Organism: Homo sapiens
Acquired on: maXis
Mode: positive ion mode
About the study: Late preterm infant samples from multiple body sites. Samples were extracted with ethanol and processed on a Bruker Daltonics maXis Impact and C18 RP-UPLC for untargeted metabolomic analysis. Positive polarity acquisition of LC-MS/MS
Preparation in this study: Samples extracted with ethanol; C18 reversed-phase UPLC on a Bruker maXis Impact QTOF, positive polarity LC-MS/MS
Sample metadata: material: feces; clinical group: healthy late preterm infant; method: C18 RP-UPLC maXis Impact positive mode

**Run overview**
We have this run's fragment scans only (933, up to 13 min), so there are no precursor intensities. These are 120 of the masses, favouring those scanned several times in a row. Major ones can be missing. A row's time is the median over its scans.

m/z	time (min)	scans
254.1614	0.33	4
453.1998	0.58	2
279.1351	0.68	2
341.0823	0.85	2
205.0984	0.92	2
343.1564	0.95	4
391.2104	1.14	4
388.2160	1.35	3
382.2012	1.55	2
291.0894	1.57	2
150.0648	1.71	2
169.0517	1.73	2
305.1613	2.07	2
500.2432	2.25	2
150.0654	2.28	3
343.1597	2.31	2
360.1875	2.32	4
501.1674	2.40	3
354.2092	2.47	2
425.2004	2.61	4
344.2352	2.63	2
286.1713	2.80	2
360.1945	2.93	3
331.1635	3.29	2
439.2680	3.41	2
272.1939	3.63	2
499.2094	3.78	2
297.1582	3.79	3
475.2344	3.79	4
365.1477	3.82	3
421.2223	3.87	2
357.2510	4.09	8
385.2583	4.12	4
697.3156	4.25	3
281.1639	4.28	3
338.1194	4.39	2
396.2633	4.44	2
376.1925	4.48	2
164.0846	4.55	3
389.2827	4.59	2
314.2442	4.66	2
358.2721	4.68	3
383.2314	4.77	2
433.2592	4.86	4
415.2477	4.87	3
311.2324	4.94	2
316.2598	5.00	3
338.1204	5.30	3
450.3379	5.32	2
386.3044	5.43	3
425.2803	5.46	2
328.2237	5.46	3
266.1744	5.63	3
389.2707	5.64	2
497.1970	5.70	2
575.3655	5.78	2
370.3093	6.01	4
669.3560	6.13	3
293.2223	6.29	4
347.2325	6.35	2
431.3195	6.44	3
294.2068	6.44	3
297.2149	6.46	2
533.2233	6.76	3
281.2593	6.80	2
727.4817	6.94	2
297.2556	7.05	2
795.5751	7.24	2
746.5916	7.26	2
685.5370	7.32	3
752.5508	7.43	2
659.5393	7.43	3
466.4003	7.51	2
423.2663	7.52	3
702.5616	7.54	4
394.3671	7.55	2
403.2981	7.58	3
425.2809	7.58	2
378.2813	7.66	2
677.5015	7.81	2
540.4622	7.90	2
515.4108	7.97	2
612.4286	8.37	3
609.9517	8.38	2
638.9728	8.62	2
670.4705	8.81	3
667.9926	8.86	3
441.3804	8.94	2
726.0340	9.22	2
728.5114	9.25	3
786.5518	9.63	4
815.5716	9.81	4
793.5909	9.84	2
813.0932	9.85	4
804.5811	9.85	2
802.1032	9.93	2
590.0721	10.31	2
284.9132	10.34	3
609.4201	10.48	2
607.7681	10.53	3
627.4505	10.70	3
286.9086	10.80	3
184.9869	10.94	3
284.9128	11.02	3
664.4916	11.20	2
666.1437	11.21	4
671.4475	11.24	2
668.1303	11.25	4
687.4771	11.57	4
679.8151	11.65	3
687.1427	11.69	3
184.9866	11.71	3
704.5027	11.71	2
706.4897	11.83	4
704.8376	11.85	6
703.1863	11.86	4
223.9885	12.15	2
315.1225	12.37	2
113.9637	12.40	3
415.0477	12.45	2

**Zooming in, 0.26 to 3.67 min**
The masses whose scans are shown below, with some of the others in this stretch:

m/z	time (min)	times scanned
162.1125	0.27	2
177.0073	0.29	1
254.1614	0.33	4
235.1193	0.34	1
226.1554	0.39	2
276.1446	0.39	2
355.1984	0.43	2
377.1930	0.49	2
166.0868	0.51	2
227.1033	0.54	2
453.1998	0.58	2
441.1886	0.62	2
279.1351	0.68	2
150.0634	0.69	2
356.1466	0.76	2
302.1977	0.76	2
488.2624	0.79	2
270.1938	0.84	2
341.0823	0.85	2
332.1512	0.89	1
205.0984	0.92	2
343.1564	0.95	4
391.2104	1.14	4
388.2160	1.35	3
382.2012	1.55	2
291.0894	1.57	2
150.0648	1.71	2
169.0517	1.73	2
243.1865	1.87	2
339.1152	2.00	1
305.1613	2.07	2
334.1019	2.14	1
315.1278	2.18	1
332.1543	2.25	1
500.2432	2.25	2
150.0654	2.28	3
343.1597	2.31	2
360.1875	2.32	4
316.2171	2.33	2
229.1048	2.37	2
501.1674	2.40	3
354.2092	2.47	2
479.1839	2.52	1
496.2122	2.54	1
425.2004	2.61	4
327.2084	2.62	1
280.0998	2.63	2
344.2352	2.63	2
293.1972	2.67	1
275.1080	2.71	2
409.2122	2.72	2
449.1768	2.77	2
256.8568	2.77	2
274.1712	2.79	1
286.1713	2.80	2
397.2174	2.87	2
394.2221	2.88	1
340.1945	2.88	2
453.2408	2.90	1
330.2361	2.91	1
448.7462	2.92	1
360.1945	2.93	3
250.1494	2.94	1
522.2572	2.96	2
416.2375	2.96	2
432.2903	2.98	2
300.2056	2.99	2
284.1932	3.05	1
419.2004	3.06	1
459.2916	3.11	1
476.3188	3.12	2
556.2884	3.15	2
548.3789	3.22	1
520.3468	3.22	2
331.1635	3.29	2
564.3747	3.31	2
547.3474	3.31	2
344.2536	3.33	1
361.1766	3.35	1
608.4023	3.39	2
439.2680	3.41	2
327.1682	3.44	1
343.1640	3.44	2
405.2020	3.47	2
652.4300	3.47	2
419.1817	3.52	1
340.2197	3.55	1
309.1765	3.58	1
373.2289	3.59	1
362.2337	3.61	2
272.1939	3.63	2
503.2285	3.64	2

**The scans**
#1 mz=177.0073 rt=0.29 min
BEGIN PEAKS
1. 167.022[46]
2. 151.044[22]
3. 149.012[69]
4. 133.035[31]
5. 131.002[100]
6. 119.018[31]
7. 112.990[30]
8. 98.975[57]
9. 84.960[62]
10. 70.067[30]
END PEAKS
Probably not a sample metabolite as such: calcium adduct ion, CaC4H9O5+. Confidence 0.78.

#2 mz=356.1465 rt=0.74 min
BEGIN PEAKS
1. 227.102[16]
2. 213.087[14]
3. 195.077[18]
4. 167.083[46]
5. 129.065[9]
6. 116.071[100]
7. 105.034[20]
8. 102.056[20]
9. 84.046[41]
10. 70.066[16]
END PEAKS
The ion is C15H22N3O7+. Confidence 0.99.
Ranked candidates: Glu-Glu-Pro, NC(CCC(=O)O)C(=O)NC(CCC(=O)O)C(=O)N1CCCC1C(=O)O as [M+H-H2O]+ 0.19; O=C(O)CCC(NC(=O)C1CCC(=O)N1)C(=O)N1CCCC1C(=O)O as [M+H]+ (in silico) 0.15; not listed 0.66

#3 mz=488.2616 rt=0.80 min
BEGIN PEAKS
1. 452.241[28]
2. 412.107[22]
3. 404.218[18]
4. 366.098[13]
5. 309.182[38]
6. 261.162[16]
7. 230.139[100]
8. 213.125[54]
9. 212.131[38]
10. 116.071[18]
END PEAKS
Ion C22H38N3O9+, likely [M+H]+ of C22H37N3O9; structure open. Confidence 0.92.
Ranked candidates for C22H37N3O9 [M+H]+: CC(C)CC(NCC(=O)C(O)C(O)C(O)CO)C(=O)N1CCCC1C(=O)N1CCCC1C(=O)O (in silico) 0.10; CCC(C)C(NCC(=O)C(O)C(O)C(O)CO)C(=O)N1CCCC1C(=O)N1CCCC1C(=O)O (in silico) 0.06; not listed 0.84

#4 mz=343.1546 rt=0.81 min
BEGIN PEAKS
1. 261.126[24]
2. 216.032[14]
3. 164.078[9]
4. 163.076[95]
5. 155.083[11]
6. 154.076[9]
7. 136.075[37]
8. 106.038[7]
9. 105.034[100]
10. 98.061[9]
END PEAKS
The ion is C20H23O5+. Confidence 0.99.

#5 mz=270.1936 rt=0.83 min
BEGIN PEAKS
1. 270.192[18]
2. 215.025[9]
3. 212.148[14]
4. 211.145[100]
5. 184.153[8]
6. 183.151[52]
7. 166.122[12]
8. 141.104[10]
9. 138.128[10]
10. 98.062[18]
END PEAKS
Ion C12H24N5O2+, likely [M+H]+ of C12H23N5O2; structure open. Confidence 0.96. Class: Carboxylic acids and derivatives.
Ranked candidates for C12H23N5O2 [M+H]+: cyclo(L-Leu-Arg), CC(C)CC1NC(=O)C(CCCNC(=N)N)NC1=O 0.44; CCC(C)C1NC(=O)C(CCCNC(=N)N)NC1=O (in silico) 0.07; not listed 0.49

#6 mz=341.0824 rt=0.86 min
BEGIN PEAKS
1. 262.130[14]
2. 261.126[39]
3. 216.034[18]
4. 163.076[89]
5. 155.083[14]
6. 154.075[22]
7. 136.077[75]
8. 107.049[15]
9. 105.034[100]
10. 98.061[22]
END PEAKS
Mass differences fit SO3 to 261.126. Tentatively cyclo(Pro-sTyr), O=C1NC(Cc2ccc(OS(=O)(=O)O)cc2)C(=O)N2CCCC12 or a related isomer (C14H16N2O6S, [M+H]+). Confidence 0.50.

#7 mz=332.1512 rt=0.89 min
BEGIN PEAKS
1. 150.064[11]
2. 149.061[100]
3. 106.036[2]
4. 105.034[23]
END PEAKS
C18H18O5, seen as [M+NH4]+; assigned to Diethylene glycol dibenzoate, O=C(OCCOCCOC(=O)c1ccccc1)c1ccccc1. Confidence 0.97. Class: Benzene and substituted derivatives.
Ranked candidates for C18H18O5 [M+NH4]+: Diethylene glycol dibenzoate, O=C(OCCOCCOC(=O)c1ccccc1)c1ccccc1 0.97; not listed 0.03

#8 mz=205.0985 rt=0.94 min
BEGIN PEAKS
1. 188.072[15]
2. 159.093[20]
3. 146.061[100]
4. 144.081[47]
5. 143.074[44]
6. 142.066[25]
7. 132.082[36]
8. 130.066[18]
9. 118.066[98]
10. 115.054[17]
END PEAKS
Tryptophan, C11H12N2O2, [M+H]+, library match (level 2). SMILES NC(Cc1c[nH]c2ccccc12)C(=O)O

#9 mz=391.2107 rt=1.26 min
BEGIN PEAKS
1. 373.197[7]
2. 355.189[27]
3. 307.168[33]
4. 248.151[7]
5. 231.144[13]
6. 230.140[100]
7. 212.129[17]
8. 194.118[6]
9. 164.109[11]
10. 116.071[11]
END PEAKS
Ion C17H31N2O8+, likely [M+H]+ of C17H30N2O8; structure open. Confidence 0.94. Class: Carboxylic acids and derivatives.
Ranked candidates for C17H30N2O8 [M+H]+: CC(C)CC(NCC(=O)C(O)C(O)C(O)CO)C(=O)N1CCCC1C(=O)O (in silico) 0.17; CCC(C)C(NCC(=O)C(O)C(O)C(O)CO)C(=O)N1CCCC1C(=O)O (in silico) 0.03; not listed 0.80

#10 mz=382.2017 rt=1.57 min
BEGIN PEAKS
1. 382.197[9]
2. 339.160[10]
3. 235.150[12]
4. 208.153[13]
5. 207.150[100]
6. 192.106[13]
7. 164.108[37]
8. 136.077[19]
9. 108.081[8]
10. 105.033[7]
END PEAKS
Best ion formula, uncertain: C18H28N3O6+. Confidence 0.69.

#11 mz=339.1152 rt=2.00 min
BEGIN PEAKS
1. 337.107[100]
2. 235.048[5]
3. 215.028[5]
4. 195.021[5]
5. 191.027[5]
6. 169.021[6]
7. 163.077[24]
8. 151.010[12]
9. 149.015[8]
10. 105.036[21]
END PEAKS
[M+Na]+ of C18H18O5; best candidate, uncertain: Diethylene glycol dibenzoate, O=C(OCCOCCOC(=O)c1ccccc1)c1ccccc1. What was isolated is the M+2 isotope of that ion. Confidence 0.52.

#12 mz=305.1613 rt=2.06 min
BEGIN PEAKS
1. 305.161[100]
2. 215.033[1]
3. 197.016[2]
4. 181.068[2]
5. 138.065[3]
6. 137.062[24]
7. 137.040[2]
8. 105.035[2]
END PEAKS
[M+Na]+ of C12H26O7, probably Hexaethylene glycol, OCCOCCOCCOCCOCCOCCO. This ion alone may not settle the call. Confidence 0.71.

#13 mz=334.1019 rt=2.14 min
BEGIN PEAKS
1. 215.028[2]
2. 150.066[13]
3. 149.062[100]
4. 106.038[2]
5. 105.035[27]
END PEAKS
Tentative formulas, best first: C16H17FN3O2S+ 0.16. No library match.

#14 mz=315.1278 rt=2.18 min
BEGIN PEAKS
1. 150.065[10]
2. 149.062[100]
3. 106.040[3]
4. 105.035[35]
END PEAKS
Tentative formulas, best first: C16H19N4OS+ 0.41. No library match.

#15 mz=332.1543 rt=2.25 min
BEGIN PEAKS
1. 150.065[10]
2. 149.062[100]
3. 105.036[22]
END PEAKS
Formula: undetermined. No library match.

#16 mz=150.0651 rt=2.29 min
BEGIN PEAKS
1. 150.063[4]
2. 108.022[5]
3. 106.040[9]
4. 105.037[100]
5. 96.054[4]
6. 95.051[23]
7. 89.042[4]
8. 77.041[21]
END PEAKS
Best ion formula, uncertain: C7H8N3O+. This scan alone may not settle the call. Some main peaks are unassigned, so the spectrum may be mixed.

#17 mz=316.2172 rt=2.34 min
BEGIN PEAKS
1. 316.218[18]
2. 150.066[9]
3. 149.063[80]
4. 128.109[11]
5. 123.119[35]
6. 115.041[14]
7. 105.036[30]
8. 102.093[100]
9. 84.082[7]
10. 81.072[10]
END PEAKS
Small ions: 102.093 C5H12NO+, 84.082 C5H10N+. Formula: undetermined. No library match.

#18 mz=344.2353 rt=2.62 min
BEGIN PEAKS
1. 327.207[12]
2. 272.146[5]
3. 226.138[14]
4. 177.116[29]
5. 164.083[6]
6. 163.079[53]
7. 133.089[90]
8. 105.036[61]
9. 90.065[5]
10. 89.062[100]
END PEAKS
Mass differences fit NH3 to 327.207. Small ions: 89.062 C4H9O2+. Formula: undetermined. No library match.

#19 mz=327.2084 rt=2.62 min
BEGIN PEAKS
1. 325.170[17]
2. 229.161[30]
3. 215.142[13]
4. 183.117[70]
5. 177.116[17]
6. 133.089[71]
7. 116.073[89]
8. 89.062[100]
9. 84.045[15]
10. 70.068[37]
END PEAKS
Small ions: 84.045 C4H6NO+. Formula: undetermined. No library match.

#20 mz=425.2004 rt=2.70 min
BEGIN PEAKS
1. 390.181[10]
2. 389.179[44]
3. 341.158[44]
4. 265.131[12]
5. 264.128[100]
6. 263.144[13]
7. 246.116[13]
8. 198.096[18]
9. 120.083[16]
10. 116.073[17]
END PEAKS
Mass differences fit 2 H2O to 389.179, C6H10O5 to 263.144. Small ions: 116.073 C5H10NO2+. Tentative formulas, best first: C23H29N4O2S+ 0.11. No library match.

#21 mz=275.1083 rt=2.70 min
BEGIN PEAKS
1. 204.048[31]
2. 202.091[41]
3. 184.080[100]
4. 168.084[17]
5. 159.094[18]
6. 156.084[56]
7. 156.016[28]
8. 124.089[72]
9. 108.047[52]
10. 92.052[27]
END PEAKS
Tentative formulas, best first: C11H19N2O4S+ 0.33. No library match.

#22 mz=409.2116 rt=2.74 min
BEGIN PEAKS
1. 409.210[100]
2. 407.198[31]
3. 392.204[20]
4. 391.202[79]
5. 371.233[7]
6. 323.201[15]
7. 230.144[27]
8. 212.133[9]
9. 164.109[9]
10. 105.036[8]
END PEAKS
Mass differences fit H2O to 391.202. Tentative formulas, best first: C16H33N4O6S+ 0.08. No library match.

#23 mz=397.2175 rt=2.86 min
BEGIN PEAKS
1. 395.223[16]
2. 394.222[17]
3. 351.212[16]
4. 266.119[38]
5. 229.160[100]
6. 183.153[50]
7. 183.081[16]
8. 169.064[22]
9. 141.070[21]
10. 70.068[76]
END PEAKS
Mass differences fit CH2O2 to 351.212. Formula: undetermined. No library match.

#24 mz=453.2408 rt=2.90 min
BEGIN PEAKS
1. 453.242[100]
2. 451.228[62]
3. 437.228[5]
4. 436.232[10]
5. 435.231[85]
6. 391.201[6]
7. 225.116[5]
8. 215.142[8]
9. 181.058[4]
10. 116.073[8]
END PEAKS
Mass differences fit H2O to 435.231. Small ions: 116.073 C5H10NO2+. Tentative formulas, best first: C26H33N2O5+ 0.57; C19H37N2O10+ 0.08. If right, neutral C26H32N2O5, [M+H]+. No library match.

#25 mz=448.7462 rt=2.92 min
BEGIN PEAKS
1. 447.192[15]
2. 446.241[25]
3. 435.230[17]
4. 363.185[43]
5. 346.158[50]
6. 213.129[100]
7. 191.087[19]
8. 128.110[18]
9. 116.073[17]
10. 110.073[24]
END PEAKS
Formula: undetermined. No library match.

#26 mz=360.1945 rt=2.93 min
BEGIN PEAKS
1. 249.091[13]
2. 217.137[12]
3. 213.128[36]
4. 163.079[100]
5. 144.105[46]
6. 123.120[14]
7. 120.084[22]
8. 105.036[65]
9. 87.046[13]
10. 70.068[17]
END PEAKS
Best ion formula, uncertain: C19H26N3O4+. This scan alone may not settle the call. Some main peaks are unassigned, so the spectrum may be mixed.

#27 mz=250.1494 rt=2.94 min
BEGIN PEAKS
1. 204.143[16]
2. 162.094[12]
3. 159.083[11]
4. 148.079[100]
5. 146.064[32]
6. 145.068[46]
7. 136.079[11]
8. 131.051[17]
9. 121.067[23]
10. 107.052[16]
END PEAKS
Mass differences fit CH2O2 to 204.143. Tentative formulas, best first: C11H24NO3S+ 0.41. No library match.

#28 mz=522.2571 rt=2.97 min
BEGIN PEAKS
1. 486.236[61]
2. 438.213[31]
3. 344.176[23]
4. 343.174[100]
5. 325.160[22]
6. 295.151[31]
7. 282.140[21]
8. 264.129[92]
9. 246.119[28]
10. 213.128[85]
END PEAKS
Mass differences fit 2 H2O to 486.236. Tentative formulas, best first: C27H40NO7S+ 0.09. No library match.

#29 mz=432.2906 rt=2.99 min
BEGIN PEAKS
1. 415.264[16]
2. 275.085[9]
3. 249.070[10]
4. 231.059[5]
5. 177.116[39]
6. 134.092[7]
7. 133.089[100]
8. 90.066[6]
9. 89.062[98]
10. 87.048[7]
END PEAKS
Mass differences fit NH3 to 415.264. Best ion formula, uncertain: C24H38N3O4+. This scan alone may not settle the call. Confidence 0.71.

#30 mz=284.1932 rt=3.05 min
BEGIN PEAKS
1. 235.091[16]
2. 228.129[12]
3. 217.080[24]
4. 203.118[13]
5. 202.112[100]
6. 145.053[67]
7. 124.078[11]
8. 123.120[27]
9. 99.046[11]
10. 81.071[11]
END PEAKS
Mass differences fit C4H8 to 228.129. Small ions: 81.071 C6H9+. Formula: undetermined. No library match.

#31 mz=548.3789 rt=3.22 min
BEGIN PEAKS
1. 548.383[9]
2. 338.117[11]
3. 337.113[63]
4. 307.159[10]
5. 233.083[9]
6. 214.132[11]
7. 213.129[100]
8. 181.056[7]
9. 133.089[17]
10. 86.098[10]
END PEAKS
Small ions: 86.098 C5H12N+. Formula: undetermined. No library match.

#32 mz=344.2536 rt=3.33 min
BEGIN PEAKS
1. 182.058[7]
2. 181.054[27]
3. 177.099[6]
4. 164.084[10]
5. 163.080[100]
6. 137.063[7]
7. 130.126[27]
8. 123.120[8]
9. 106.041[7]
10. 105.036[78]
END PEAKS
The ion is C17H34N3O4+. This scan alone may not settle the call. Some main peaks are unassigned, so the spectrum may be mixed.

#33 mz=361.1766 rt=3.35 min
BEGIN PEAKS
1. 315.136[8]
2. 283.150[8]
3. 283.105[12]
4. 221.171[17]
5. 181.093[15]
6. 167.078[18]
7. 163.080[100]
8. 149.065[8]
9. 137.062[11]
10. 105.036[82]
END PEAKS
Best ion formula, uncertain: C19H25N2O5+. The call may need more than this one scan. Some main peaks are unassigned, so the spectrum may be mixed.

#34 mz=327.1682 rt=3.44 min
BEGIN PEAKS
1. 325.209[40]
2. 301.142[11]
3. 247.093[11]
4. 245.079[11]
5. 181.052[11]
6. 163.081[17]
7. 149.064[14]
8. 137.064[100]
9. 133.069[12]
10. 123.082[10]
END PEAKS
Small ions: 123.082 C8H11O+. Formula: undetermined. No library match.

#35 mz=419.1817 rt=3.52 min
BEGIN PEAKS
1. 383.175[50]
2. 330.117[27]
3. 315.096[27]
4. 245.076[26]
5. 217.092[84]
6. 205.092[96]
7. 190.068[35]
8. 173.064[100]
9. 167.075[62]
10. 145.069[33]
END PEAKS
Tentative formulas, best first: C22H25F2N2O4+ 0.52; C22H28FN2O3S+ 0.46. If right, neutral C22H24F2N2O4, [M+H]+. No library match.

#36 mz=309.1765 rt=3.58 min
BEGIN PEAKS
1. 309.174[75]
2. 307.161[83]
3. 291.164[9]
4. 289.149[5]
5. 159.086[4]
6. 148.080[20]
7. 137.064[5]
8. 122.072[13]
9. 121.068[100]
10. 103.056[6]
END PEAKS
Tentative formulas, best first: C13H30N2O2PS+ 0.60. If right, neutral C13H29N2O2PS, [M+H]+. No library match.

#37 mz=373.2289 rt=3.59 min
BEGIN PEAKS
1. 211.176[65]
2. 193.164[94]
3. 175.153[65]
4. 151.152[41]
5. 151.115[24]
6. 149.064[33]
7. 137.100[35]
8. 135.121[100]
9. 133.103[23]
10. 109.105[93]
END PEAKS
Mass differences fit C6H10O5 to 211.176, C6H12O6 to 193.164. Formula: undetermined. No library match.

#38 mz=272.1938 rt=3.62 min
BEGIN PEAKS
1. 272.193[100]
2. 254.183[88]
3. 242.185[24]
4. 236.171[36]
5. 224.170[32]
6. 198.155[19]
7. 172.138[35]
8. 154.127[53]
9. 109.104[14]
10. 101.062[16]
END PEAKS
Mass differences fit H2O to 254.183, CH2O to 242.185, 2 H2O to 236.171. Formula: undetermined. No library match.

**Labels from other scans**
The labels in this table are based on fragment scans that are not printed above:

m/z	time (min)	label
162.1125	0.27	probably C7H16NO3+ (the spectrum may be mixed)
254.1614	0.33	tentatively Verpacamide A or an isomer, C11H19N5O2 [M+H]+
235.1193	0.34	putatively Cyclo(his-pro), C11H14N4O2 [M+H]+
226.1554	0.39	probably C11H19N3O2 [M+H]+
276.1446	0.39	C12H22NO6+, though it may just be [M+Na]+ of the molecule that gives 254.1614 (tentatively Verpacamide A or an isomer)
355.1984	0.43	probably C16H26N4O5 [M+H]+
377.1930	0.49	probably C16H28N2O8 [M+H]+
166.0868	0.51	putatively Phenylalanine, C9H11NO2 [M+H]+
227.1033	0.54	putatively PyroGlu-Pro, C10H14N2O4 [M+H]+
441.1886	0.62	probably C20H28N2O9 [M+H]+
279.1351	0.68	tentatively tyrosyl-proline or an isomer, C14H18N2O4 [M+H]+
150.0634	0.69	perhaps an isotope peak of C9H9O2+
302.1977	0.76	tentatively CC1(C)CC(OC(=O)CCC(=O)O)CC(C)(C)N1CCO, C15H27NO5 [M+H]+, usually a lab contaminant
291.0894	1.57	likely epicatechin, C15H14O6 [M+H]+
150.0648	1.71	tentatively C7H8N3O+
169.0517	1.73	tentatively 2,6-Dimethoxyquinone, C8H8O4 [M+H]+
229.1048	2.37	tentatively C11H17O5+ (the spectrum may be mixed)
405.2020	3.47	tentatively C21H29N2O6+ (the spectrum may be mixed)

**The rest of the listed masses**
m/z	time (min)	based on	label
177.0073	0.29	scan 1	probably a calcium adduct ion
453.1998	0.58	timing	probably [2M+H]+ of the molecule that gives 227.1033 (putatively PyroGlu-Pro)
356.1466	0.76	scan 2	C15H22N3O7+
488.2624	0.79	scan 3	probably C22H37N3O9 [M+H]+
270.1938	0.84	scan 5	probably C12H23N5O2 [M+H]+
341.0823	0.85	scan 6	tentatively cyclo(Pro-sTyr) or an isomer, C14H16N2O6S [M+H]+
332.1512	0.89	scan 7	Diethylene glycol dibenzoate, C18H18O5 [M+NH4]+, usually a lab contaminant
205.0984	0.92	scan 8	putatively Tryptophan, C11H12N2O2 [M+H]+
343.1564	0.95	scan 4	C20H23O5+
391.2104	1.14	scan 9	probably C17H30N2O8 [M+H]+
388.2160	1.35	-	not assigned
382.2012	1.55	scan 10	tentatively C18H28N3O6+
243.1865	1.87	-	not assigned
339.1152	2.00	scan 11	perhaps an isotope peak of C18H18NaO5+
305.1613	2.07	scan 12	likely Hexaethylene glycol, C12H26O7 [M+Na]+, usually a lab contaminant
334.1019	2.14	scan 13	not assigned
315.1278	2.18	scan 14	not assigned
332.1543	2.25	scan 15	not assigned
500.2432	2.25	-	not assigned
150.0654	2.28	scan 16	tentatively C7H8N3O+ (the spectrum may be mixed)
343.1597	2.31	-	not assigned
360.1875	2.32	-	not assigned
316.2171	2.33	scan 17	not assigned
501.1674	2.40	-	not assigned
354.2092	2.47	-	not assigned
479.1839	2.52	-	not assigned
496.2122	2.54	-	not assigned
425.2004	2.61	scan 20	not assigned
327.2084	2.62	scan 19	not assigned
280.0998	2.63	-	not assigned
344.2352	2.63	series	likely a PEG-type polymer or detergent, one of a series 44.026 Da apart in neutral mass
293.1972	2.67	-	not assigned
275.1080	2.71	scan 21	not assigned
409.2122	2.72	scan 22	not assigned
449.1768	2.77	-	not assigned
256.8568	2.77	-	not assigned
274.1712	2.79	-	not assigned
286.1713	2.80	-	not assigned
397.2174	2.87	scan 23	not assigned
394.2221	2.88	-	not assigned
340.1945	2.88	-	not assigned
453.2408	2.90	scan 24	not assigned
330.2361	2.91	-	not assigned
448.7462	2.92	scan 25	not assigned
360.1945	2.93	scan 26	tentatively C19H26N3O4+ (the spectrum may be mixed)
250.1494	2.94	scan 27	not assigned
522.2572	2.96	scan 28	not assigned
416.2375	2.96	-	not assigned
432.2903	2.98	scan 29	tentatively C24H38N3O4+
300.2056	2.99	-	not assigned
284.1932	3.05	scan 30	not assigned
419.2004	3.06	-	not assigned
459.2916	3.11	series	likely a PEG-type polymer or detergent, one of a series 44.026 Da apart in neutral mass
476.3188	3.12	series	likely a PEG-type polymer or detergent, one of a series 44.026 Da apart in neutral mass
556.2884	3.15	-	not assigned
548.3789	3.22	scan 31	not assigned
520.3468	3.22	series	likely a PEG-type polymer or detergent, one of a series 44.026 Da apart in neutral mass
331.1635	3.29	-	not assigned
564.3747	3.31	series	likely a PEG-type polymer or detergent, one of a series 44.026 Da apart in neutral mass
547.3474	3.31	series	likely a PEG-type polymer or detergent, one of a series 44.026 Da apart in neutral mass
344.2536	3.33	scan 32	probably C17H34N3O4+ (the spectrum may be mixed)
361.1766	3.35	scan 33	tentatively C19H25N2O5+ (the spectrum may be mixed)
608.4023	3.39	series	likely a PEG-type polymer or detergent, one of a series 44.026 Da apart in neutral mass
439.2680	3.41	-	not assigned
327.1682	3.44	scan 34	not assigned
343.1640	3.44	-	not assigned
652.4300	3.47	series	likely a PEG-type polymer or detergent, one of a series 44.026 Da apart in neutral mass
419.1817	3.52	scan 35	not assigned
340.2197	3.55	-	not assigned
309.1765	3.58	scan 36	not assigned
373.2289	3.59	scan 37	not assigned
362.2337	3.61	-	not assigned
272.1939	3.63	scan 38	not assigned
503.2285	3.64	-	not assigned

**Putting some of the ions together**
- At 0.54 min, 2 masses probably come from one molecule, putatively PyroGlu-Pro (C10H14N2O4): 227.1033 [M+H]+ and 453.1998 [2M+H]+.